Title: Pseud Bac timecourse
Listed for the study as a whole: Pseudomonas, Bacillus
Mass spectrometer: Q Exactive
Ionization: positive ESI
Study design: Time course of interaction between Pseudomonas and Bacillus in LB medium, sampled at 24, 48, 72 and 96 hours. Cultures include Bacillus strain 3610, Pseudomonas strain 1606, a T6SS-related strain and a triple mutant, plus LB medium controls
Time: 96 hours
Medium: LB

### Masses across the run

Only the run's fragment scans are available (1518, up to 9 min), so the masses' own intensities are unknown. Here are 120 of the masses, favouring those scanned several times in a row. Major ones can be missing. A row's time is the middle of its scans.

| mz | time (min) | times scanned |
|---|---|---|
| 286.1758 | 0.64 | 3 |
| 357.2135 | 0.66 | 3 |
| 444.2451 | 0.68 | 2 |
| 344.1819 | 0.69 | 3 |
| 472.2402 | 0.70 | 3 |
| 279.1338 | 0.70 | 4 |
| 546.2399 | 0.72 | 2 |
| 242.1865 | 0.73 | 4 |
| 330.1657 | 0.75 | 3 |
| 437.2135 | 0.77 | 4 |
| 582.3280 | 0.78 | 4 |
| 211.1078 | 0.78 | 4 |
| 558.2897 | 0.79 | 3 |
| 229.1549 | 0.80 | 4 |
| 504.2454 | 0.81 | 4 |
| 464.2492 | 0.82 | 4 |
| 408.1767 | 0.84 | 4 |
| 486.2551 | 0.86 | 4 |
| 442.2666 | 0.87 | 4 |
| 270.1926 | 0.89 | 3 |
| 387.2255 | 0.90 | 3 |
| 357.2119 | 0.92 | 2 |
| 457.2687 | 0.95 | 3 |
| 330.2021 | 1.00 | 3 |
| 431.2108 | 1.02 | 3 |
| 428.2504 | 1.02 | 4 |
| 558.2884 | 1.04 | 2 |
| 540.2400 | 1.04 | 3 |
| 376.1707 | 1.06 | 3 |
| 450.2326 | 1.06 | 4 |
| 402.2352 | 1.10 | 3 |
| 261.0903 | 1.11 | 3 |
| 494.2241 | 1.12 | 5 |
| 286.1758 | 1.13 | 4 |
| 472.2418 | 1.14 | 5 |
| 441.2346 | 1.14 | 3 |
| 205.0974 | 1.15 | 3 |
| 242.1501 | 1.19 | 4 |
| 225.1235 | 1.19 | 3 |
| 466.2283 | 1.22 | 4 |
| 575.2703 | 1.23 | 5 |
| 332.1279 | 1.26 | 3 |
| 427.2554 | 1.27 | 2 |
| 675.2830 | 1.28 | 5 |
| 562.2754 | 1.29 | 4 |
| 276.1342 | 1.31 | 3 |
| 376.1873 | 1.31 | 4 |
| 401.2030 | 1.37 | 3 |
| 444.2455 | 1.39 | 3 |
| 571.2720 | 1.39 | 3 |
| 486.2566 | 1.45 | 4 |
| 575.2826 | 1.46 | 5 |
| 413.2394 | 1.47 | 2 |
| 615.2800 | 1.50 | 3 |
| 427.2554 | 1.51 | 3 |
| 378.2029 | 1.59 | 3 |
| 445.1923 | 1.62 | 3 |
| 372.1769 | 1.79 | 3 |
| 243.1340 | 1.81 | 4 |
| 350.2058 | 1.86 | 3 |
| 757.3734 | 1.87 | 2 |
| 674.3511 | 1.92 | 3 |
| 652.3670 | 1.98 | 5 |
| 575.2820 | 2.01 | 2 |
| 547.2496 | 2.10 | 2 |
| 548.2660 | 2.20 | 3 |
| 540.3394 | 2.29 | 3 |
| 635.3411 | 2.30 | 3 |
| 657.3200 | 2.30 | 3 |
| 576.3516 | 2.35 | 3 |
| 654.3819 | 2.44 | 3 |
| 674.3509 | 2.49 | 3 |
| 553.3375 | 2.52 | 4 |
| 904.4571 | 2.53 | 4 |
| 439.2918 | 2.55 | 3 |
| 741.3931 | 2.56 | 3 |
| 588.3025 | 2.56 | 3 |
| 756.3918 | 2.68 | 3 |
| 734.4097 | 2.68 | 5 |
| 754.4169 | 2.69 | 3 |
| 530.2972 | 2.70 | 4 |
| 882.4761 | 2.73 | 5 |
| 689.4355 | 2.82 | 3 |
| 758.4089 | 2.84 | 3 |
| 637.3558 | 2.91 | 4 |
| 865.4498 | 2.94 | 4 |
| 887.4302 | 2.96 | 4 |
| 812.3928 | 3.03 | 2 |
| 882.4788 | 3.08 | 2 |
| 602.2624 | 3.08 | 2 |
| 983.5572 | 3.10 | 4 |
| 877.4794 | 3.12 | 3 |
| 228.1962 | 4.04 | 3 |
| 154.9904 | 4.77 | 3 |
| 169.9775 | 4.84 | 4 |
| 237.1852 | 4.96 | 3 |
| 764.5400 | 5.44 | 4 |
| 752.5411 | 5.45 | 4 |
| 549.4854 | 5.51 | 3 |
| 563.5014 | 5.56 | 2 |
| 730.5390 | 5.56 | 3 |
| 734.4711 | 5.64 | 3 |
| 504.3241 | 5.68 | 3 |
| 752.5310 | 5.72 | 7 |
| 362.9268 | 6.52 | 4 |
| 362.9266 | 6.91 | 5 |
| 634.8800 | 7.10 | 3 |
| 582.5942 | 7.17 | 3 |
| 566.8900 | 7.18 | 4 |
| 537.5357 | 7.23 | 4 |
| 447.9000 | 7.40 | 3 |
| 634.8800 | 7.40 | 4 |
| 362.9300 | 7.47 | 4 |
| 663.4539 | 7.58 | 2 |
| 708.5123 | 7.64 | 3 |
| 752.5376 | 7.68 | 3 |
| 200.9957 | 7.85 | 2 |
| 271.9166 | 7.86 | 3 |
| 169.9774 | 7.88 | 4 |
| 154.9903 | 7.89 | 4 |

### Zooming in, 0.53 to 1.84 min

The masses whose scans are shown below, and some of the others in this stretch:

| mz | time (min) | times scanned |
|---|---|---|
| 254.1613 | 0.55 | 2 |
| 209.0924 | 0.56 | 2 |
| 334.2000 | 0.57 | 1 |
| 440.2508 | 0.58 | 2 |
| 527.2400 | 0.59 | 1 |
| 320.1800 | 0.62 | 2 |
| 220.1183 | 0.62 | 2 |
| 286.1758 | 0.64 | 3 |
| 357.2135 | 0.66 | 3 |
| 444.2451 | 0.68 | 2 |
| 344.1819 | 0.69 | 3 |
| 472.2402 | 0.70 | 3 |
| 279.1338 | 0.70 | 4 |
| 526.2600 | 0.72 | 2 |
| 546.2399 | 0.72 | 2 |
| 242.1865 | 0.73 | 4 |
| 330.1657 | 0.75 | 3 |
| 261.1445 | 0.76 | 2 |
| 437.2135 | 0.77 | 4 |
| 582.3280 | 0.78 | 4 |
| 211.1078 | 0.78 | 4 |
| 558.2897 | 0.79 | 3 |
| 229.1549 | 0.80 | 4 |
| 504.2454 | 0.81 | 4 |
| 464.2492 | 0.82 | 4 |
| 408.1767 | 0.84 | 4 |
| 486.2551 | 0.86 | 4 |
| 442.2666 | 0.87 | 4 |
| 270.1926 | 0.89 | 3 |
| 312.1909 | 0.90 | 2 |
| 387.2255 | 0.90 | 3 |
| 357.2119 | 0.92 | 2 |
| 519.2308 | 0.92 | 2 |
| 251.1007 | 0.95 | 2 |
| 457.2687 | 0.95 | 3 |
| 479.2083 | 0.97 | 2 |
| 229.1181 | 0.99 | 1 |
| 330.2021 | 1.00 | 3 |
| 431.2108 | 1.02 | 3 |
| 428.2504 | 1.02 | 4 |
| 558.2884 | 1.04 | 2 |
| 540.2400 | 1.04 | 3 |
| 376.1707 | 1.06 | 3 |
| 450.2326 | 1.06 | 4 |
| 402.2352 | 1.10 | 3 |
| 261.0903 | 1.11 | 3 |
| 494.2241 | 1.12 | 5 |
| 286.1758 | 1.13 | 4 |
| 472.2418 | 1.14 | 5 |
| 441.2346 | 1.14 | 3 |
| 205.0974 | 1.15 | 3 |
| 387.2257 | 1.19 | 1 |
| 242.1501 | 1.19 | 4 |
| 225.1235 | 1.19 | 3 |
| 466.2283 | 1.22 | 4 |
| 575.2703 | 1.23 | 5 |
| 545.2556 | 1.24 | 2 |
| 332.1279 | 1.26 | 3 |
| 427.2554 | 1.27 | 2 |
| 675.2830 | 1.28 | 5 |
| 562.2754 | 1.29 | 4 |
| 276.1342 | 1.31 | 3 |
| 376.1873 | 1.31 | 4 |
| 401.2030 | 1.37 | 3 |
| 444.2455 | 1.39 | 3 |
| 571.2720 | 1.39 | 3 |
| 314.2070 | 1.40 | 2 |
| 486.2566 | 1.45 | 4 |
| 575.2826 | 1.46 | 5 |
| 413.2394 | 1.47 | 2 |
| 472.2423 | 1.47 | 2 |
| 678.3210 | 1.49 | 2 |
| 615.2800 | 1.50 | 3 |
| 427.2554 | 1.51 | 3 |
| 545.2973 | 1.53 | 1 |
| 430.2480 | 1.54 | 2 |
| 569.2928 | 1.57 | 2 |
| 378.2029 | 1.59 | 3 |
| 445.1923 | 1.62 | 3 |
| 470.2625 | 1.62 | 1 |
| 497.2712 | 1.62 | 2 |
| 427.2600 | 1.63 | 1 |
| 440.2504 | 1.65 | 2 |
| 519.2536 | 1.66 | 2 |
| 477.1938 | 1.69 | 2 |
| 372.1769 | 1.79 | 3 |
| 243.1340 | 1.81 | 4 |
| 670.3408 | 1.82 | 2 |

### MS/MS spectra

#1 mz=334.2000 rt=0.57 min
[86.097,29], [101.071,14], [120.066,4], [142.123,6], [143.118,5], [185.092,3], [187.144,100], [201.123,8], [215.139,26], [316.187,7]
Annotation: Best ion formula, uncertain: C14H28N3O6+.
Possible structures for C14H27N3O6 [M+H]+ (probability): 0.07 Thr-Ile-Thr, CCC(C)C(NC(=O)C(N)C(C)O)C(=O)NC(C(=O)O)C(C)O | 0.04 Thr-Leu-Thr, CC(C)CC(NC(=O)C(N)C(C)O)C(=O)NC(C(=O)O)C(C)O | 0.89 not listed

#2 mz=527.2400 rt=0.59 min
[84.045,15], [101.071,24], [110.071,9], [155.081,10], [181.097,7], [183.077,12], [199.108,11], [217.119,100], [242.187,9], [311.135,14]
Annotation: Fragments with one fitting formula: 155.081 C7H11N2O2+, 110.071 C5H8N3+, 101.071 C4H9N2O+, 84.045 C4H6NO+.

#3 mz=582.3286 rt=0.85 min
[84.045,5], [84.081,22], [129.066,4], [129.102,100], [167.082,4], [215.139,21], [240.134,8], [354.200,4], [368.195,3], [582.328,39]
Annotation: Fragments with one fitting formula: 129.102 C6H13N2O+, 84.081 C5H10N+.

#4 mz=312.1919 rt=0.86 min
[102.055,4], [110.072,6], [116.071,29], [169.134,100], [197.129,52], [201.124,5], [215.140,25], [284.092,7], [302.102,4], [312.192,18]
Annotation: [M+H]+ of C15H25N3O4; a weak lead is Val-pro-pro, CC(C)C(N)C(=O)N1CCCC1C(=O)N1CCCC1C(=O)O or something close to it.
Possible structures for C15H25N3O4 [M+H]+ (probability): 0.35 Val-pro-pro, CC(C)C(N)C(=O)N1CCCC1C(=O)N1CCCC1C(=O)O | 0.65 not listed

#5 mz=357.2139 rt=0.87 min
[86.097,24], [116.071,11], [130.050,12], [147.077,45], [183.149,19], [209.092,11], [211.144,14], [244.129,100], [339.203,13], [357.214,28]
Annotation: [M+H]+ of C16H28N4O5; a weak lead is Ile-Pro-Gln, CCC(C)C(N)C(=O)N1CCCC1C(=O)NC(CCC(N)=O)C(=O)O or something close to it.
Possible structures for C16H28N4O5 [M+H]+ (probability): 0.13 Ile-Pro-Gln, CCC(C)C(N)C(=O)N1CCCC1C(=O)NC(CCC(N)=O)C(=O)O | 0.12 Leu-Pro-Gln, CC(C)CC(N)C(=O)N1CCCC1C(=O)NC(CCC(N)=O)C(=O)O | 0.75 not listed

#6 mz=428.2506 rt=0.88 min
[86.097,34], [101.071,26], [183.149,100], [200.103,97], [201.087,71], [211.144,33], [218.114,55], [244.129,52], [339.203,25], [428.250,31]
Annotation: [M+H]+ of C19H33N5O6; a weak lead is CC(C)CC(NC(=O)C1CCCN1)C(=O)NC(CCC(N)=O)C(=O)NC(C)C(=O)O or something close to it. Class: Polypeptides.
Possible structures for C19H33N5O6 [M+H]+ (probability): 0.32 CC(C)CC(NC(=O)C1CCCN1)C(=O)NC(CCC(N)=O)C(=O)NC(C)C(=O)O | 0.25 CCC(C)C(NC(=O)C1CCCN1)C(=O)NC(CCC(N)=O)C(=O)NC(C)C(=O)O | 0.43 not listed

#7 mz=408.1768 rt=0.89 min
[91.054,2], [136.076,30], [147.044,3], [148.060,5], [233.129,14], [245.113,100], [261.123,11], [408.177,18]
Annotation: [M+H]+ of C19H25N3O7; probably Tyr-Pro-Glu, NC(Cc1ccc(O)cc1)C(=O)N1CCCC1C(=O)NC(CCC(=O)O)C(=O)O or a near isomer. Class: Polypeptides.

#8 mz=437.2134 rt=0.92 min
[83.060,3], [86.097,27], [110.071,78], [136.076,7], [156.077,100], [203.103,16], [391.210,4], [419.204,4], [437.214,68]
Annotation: Best ion formula, uncertain: C19H29N6O6+. This scan alone may not settle the call.

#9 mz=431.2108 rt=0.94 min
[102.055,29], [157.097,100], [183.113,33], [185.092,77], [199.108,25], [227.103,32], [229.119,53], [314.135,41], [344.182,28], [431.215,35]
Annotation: Fragments with one fitting formula: 157.097 C7H13N2O2+, 102.055 C4H8NO2+.

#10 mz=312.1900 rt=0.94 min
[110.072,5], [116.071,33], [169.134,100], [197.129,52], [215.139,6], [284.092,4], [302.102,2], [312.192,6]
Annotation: Formula candidates: C13H27N3NaO4+ 0.08. Fragments with one fitting formula: 169.134 C9H17N2O+, 116.071 C5H10NO2+.

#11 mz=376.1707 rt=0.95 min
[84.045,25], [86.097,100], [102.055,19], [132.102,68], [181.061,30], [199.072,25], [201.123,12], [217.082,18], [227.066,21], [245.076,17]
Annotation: [M+H]+ of C15H25N3O8; a weak lead is Glu-Asp-Ile, CCC(C)C(NC(=O)C(CC(=O)O)NC(=O)C(N)CCC(=O)O)C(=O)O or something close to it. Class: Polypeptides.
Possible structures for C15H25N3O8 [M+H]+ (probability): 0.28 Glu-Asp-Ile, CCC(C)C(NC(=O)C(CC(=O)O)NC(=O)C(N)CCC(=O)O)C(=O)O | 0.05 Glu-Asp-Leu, CC(C)CC(NC(=O)C(CC(=O)O)NC(=O)C(N)CCC(=O)O)C(=O)O | 0.67 not listed

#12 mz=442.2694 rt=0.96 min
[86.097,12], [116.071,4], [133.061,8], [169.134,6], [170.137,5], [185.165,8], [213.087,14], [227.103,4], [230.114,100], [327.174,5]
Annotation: Best ion formula, uncertain: C25H36N3O4+. This spectrum alone may not be enough to confirm it.

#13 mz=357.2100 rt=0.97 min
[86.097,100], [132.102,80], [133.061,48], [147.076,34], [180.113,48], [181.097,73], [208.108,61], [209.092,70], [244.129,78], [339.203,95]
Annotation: Fragments with one fitting formula: 147.076 C5H11N2O3+, 132.102 C6H14NO2+, 86.097 C5H12N+.

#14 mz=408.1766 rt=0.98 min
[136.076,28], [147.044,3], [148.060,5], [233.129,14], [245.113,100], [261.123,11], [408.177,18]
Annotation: [M+H]+ of C19H25N3O7; probably Tyr-Pro-Glu, NC(Cc1ccc(O)cc1)C(=O)N1CCCC1C(=O)NC(CCC(=O)O)C(=O)O or a near isomer. Class: Polypeptides.

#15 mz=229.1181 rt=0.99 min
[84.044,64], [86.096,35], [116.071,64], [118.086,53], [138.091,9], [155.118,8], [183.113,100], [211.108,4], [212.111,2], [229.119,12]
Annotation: [M+H]+ of C10H16N2O4. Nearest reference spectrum Pyroglutamylvaline, CC(C)C(NC(=O)C1CCC(=O)N1)C(=O)O; the fit is partial, so an isomer is as likely.

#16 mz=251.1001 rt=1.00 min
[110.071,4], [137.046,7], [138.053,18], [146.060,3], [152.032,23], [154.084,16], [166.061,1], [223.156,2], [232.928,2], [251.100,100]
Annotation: Elutes with scan 15, and together they fit one molecule, C10H16N2O4, as [M+H]+ there and [M+Na]+ here. So this ion is probably C10H16N2NaO4+.

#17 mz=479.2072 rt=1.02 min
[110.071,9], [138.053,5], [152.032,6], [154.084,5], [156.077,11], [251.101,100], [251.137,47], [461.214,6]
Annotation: Fragments with one fitting formula: 156.077 C6H10N3O2+, 110.071 C5H8N3+.

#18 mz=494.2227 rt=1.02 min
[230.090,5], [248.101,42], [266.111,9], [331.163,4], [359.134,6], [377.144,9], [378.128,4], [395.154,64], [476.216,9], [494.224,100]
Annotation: Ion C20H33N5NaO8+, likely [M+Na]+ of C20H33N5O8; structure open.

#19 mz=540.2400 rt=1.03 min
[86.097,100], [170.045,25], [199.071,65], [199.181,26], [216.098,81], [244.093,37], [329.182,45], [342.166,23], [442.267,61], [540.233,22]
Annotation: Fragments with one fitting formula: 86.097 C5H12N+.

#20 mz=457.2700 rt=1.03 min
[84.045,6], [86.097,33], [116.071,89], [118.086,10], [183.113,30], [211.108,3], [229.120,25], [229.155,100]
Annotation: Fragments with one fitting formula: 118.086 C5H12NO2+, 116.071 C5H10NO2+, 86.097 C5H12N+, 84.045 C4H6NO+.

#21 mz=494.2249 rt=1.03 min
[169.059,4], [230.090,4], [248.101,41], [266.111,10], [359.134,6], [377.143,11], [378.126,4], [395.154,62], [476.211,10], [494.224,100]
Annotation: Ion C20H33N5NaO8+, likely [M+Na]+ of C20H33N5O8; structure open. This scan alone may not settle the call.

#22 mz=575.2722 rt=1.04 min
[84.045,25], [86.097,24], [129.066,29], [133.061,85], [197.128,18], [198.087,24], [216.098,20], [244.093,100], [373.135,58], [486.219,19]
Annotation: Formula candidates: C28H39N4O9+ 0.16. Fragments with one fitting formula: 129.066 C5H9N2O2+, 86.097 C5H12N+, 84.045 C4H6NO+.

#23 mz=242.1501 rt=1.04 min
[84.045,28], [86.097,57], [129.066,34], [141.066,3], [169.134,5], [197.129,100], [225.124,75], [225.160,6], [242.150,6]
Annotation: [M+H]+ of C11H19N3O3; a weak lead is CC(C)CC1NC(=O)C(CCC(N)=O)NC1=O or something close to it. Class: Carboxylic acids and derivatives.
Possible structures for C11H19N3O3 [M+H]+ (probability): 0.38 CC(C)CC1NC(=O)C(CCC(N)=O)NC1=O | 0.03 3-(5-butan-2-yl-3,6-dioxopiperazin-2-yl)propanamide, CCC(C)C1NC(=O)C(CCC(N)=O)NC1=O (in silico) | 0.59 not listed

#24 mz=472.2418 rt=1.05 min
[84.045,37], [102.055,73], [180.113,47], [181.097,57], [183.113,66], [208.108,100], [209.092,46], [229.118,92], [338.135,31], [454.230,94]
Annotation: Elutes with scan 18, and the two masses fit one molecule, C20H33N5O8, as [M+Na]+ there and [M+H]+ here. So this ion is probably C20H34N5O8+.
Possible structures for C20H33N5O8 [M+H]+ (probability): 0.13 CC(C)C(NC(=O)C(CCC(=O)O)NC(=O)C1CCCN1C(=O)C(N)CCC(N)=O)C(=O)O (in silico) | 0.03 CC(C)C(NC(=O)C(CCC(=O)O)NC(=O)C(CCC(N)=O)NC(=O)C1CCCN1)C(=O)O (in silico) | 0.84 not listed

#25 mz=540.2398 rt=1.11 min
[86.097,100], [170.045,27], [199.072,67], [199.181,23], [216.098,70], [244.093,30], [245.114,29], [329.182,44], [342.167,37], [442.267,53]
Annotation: Fragments with one fitting formula: 170.045 C7H8NO4+, 86.097 C5H12N+.

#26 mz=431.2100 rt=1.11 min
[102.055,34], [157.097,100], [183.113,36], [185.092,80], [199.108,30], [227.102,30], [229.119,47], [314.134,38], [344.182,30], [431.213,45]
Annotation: Fragments with one fitting formula: 157.097 C7H13N2O2+, 102.055 C4H8NO2+.

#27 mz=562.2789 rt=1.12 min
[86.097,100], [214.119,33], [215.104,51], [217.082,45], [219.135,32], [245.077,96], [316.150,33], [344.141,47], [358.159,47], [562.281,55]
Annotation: Fragments with one fitting formula: 86.097 C5H12N+.

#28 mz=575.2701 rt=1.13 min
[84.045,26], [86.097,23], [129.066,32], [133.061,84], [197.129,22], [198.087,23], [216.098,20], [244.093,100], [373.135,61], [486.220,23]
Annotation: Best ion formula, uncertain: C23H39N6O11+. This scan alone may not settle the call.

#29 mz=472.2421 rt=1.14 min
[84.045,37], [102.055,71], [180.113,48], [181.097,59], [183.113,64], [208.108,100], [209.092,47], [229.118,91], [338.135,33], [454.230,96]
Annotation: Comes out with scan 18, and the two masses fit one molecule, C20H33N5O8, as [M+Na]+ there and [M+H]+ here. That would make the ion C20H34N5O8+.
Possible structures for C20H33N5O8 [M+H]+ (probability): 0.13 CC(C)C(NC(=O)C(CCC(=O)O)NC(=O)C1CCCN1C(=O)C(N)CCC(N)=O)C(=O)O (in silico) | 0.03 CC(C)C(NC(=O)C(CCC(=O)O)NC(=O)C(CCC(N)=O)NC(=O)C1CCCN1)C(=O)O (in silico) | 0.84 not listed

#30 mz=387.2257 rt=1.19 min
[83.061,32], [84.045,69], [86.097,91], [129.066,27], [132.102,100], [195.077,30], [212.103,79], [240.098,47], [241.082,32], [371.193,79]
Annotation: Best ion formula, uncertain: C17H31N4O6+.

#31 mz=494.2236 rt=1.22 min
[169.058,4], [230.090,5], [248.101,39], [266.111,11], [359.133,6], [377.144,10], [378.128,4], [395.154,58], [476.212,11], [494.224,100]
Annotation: Ion C20H33N5NaO8+, likely [M+Na]+ of C20H33N5O8; structure open.

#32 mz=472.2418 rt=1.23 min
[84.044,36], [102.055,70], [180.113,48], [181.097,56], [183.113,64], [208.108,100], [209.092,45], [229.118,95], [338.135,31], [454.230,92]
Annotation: This mass peaks at the same time as that of scan 18, and the two masses fit one molecule, C20H33N5O8, as [M+Na]+ there and [M+H]+ here. The ion is then C20H34N5O8+.
Possible structures for C20H33N5O8 [M+H]+ (probability): 0.13 CC(C)C(NC(=O)C(CCC(=O)O)NC(=O)C1CCCN1C(=O)C(N)CCC(N)=O)C(=O)O (in silico) | 0.03 CC(C)C(NC(=O)C(CCC(=O)O)NC(=O)C(CCC(N)=O)NC(=O)C1CCCN1)C(=O)O (in silico) | 0.84 not listed

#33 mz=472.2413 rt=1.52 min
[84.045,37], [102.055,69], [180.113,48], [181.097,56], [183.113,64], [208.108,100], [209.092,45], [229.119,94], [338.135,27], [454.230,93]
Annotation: Ion C20H34N5O8+, likely [M+H]+ of C20H33N5O8; structure open.
Possible structures for C20H33N5O8 [M+H]+ (probability): 0.13 CC(C)C(NC(=O)C(CCC(=O)O)NC(=O)C1CCCN1C(=O)C(N)CCC(N)=O)C(=O)O (in silico) | 0.03 CC(C)C(NC(=O)C(CCC(=O)O)NC(=O)C(CCC(N)=O)NC(=O)C1CCCN1)C(=O)O (in silico) | 0.84 not listed

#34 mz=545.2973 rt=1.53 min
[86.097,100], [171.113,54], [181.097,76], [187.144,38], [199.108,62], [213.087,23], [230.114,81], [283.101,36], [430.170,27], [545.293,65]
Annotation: Formula candidates: C28H41N4O7+ 0.27. Fragments with one fitting formula: 171.113 C8H15N2O2+, 86.097 C5H12N+.

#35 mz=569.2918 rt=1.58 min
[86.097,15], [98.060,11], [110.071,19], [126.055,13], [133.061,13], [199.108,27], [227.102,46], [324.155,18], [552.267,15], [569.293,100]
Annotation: Ion C25H41N6O9+, likely [M+H]+ of C25H40N6O9; structure open.
Possible structures for C25H40N6O9 [M+H]+ (probability): 0.20 CCC(C)C(NC(=O)C(CCC(=O)O)NC(=O)C1CCCN1C(=O)C1CCCN1)C(=O)NC(CC(N)=O)C(=O)O | 0.04 CC(C)CC(NC(=O)C(CCC(=O)O)NC(=O)C1CCCN1C(=O)C1CCCN1)C(=O)NC(CC(N)=O)C(=O)O (in silico) | 0.76 not listed

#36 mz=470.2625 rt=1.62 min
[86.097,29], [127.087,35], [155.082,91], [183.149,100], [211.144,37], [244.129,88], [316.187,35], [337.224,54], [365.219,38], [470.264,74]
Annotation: Ion C21H36N5O7+, likely [M+H]+ of C21H35N5O7; structure open.
Possible structures for C21H35N5O7 [M+H]+ (probability): 0.08 CCC(C)C(NC(=O)C1CCCN1C(=O)CNC(=O)C1CCCN1)C(=O)NC(CO)C(=O)O (in silico) | 0.03 CCC(C)C(NC(=O)C1CCCN1C(=O)C1CCCN1C(=O)CN)C(=O)NC(CO)C(=O)O (in silico) | 0.89 not listed

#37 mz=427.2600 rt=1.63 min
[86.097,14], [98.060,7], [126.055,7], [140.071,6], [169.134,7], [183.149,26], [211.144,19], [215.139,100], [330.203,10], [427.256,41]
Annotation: Formula candidates: C25H35N2O4+ 0.30. Fragments with one fitting formula: 169.134 C9H17N2O+, 140.071 C7H10NO2+, 126.055 C6H8NO2+, 98.060 C5H8NO+, 86.097 C5H12N+.

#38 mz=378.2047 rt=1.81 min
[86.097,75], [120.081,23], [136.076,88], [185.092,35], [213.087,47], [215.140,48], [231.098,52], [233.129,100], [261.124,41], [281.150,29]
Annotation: Ion C19H28N3O5+, likely [M+H]+ of C19H27N3O5; structure open.
Possible structures for C19H27N3O5 [M+H]+ (probability): 0.48 Pro-Tyr-Val, CC(C)C(NC(=O)C(Cc1ccc(O)cc1)NC(=O)C1CCCN1)C(=O)O | 0.52 not listed

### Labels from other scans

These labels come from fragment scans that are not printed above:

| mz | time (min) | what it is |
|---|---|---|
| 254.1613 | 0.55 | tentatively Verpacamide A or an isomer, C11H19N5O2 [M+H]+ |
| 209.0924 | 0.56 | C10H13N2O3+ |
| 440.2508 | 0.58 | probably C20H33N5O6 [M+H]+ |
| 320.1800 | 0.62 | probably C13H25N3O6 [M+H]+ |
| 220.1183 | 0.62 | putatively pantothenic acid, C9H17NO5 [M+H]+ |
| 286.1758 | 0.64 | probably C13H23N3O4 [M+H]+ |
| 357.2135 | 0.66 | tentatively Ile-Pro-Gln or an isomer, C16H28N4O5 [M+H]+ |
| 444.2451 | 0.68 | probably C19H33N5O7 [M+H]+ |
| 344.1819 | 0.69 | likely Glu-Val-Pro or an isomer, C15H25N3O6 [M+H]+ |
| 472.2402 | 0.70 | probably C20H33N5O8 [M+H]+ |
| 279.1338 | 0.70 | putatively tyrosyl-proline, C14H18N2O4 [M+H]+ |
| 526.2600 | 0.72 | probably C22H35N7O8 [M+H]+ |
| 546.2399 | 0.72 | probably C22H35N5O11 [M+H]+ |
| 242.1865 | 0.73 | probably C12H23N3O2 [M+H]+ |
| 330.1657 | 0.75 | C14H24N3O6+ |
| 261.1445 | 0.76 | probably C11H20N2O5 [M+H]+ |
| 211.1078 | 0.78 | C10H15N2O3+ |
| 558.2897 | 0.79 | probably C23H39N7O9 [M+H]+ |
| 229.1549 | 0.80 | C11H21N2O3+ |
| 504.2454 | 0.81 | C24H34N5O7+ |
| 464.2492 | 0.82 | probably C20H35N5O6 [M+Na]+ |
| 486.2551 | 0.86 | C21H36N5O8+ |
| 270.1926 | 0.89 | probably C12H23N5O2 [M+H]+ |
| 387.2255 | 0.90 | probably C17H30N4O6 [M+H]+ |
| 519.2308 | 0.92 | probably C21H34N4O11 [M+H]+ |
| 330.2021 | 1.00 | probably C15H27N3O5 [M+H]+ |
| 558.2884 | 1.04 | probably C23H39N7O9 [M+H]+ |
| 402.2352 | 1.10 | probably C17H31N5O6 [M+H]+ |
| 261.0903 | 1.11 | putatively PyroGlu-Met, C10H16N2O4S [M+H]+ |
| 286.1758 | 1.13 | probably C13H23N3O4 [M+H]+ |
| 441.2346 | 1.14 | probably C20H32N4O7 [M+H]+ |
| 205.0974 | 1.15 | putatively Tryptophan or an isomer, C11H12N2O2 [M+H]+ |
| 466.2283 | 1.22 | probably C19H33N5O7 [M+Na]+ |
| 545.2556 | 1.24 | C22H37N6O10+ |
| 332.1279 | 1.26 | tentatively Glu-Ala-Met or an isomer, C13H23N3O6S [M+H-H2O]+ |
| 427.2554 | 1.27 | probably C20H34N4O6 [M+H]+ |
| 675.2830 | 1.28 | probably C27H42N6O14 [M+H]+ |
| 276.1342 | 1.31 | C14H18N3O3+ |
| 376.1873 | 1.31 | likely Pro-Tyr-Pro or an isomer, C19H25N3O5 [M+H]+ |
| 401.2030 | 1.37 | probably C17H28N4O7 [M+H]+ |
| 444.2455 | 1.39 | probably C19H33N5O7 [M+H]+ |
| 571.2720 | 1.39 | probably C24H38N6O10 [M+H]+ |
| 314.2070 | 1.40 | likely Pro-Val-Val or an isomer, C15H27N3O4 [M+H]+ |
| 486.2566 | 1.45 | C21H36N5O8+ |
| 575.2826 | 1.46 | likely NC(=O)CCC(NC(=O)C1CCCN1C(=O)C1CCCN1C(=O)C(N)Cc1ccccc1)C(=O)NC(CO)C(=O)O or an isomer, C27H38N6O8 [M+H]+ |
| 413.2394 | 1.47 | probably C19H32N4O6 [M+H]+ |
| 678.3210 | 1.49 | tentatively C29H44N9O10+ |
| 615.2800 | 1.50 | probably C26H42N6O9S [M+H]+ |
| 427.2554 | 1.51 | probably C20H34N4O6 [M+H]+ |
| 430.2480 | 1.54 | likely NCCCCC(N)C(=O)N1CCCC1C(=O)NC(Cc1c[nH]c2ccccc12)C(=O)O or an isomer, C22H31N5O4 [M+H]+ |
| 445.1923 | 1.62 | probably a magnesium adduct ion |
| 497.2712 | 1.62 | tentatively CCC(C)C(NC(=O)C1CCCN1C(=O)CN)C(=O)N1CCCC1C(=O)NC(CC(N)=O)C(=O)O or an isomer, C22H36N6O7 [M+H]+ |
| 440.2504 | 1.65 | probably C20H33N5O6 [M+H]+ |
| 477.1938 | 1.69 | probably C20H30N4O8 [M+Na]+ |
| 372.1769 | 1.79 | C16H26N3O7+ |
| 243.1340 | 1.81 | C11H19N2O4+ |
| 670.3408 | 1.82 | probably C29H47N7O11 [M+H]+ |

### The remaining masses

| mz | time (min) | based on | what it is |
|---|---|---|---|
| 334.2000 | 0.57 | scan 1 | tentatively C14H28N3O6+ |
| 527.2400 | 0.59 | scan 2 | unknown |
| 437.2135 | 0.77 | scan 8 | tentatively C19H29N6O6+ |
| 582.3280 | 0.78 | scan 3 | unknown |
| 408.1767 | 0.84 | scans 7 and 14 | likely Tyr-Pro-Glu or an isomer, C19H25N3O7 [M+H]+ |
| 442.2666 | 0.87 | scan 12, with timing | tentatively C25H36N3O4+, though it may just be [M+H]+ of the molecule that gives 464.2492 (C20H35N5O6) |
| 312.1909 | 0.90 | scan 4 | tentatively Val-pro-pro or an isomer, C15H25N3O4 [M+H]+ |
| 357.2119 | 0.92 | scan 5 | tentatively Ile-Pro-Gln or an isomer, C16H28N4O5 [M+H]+ |
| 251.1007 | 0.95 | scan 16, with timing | probably [M+Na]+ of the molecule that gives 229.1181 (tentatively Pyroglutamylvaline or an isomer) |
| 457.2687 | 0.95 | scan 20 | unknown |
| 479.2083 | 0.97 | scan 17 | unknown |
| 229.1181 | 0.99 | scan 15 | tentatively Pyroglutamylvaline or an isomer, C10H16N2O4 [M+H]+ |
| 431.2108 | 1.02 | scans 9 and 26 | unknown |
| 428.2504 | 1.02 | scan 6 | tentatively CC(C)CC(NC(=O)C1CCCN1)C(=O)NC(CCC(N)=O)C(=O)NC(C)C(=O)O or an isomer, C19H33N5O6 [M+H]+ |
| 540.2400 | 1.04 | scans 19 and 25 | unknown |
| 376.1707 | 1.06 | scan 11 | tentatively Glu-Asp-Ile or an isomer, C15H25N3O8 [M+H]+ |
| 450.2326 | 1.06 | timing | probably [M+Na]+ of the molecule that gives 428.2504 (C19H33N5O6) |
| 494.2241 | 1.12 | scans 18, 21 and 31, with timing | probably [M+Na]+ of the molecule that gives 472.2418 (C20H33N5O8) |
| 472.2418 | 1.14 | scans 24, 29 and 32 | probably C20H33N5O8 [M+H]+ |
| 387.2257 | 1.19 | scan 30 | tentatively C17H31N4O6+ |
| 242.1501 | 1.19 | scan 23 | tentatively CC(C)CC1NC(=O)C(CCC(N)=O)NC1=O or an isomer, C11H19N3O3 [M+H]+ |
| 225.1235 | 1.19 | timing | probably [M+H-NH3]+ of the molecule that gives 242.1501 (tentatively CC(C)CC1NC(=O)C(CCC(N)=O)NC1=O or an isomer) |
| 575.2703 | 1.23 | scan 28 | tentatively C23H39N6O11+ |
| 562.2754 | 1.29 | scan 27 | unknown |
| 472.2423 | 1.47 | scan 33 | probably C20H33N5O8 [M+H]+ |
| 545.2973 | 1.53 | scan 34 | unknown |
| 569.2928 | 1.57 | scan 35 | probably C25H40N6O9 [M+H]+ |
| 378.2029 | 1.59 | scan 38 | probably C19H27N3O5 [M+H]+ |
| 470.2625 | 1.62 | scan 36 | probably C21H35N5O7 [M+H]+ |
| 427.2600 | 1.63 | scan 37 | unknown |
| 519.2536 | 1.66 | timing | probably [M+Na]+ of the molecule that gives 497.2712 (C22H36N6O7) |

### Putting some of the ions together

- At 0.99 min, 2 masses probably come from one molecule, tentatively Pyroglutamylvaline or an isomer (C10H16N2O4): 229.1181 [M+H]+ and 251.1007 [M+Na]+.
- At 1.02 min, 2 masses probably come from one molecule, tentatively CC(C)CC(NC(=O)C1CCCN1)C(=O)NC(CCC(N)=O)C(=O)NC(C)C(=O)O or an isomer (C19H33N5O6): 428.2504 [M+H]+ and 450.2326 [M+Na]+.
- At 1.14 min, 2 masses probably come from one molecule, C20H33N5O8: 472.2418 [M+H]+ and 494.2241 [M+Na]+.
- At 1.19 min, 2 masses probably come from one molecule, tentatively CC(C)CC1NC(=O)C(CCC(N)=O)NC1=O or an isomer (C11H19N3O3): 242.1501 [M+H]+ and 225.1235 [M+H-NH3]+.
- At 1.62 min, 2 masses probably come from one molecule, tentatively CCC(C)C(NC(=O)C1CCCN1C(=O)CN)C(=O)N1CCCC1C(=O)NC(CC(N)=O)C(=O)O or an isomer (C22H36N6O7): 497.2712 [M+H]+ and 519.2536 [M+Na]+.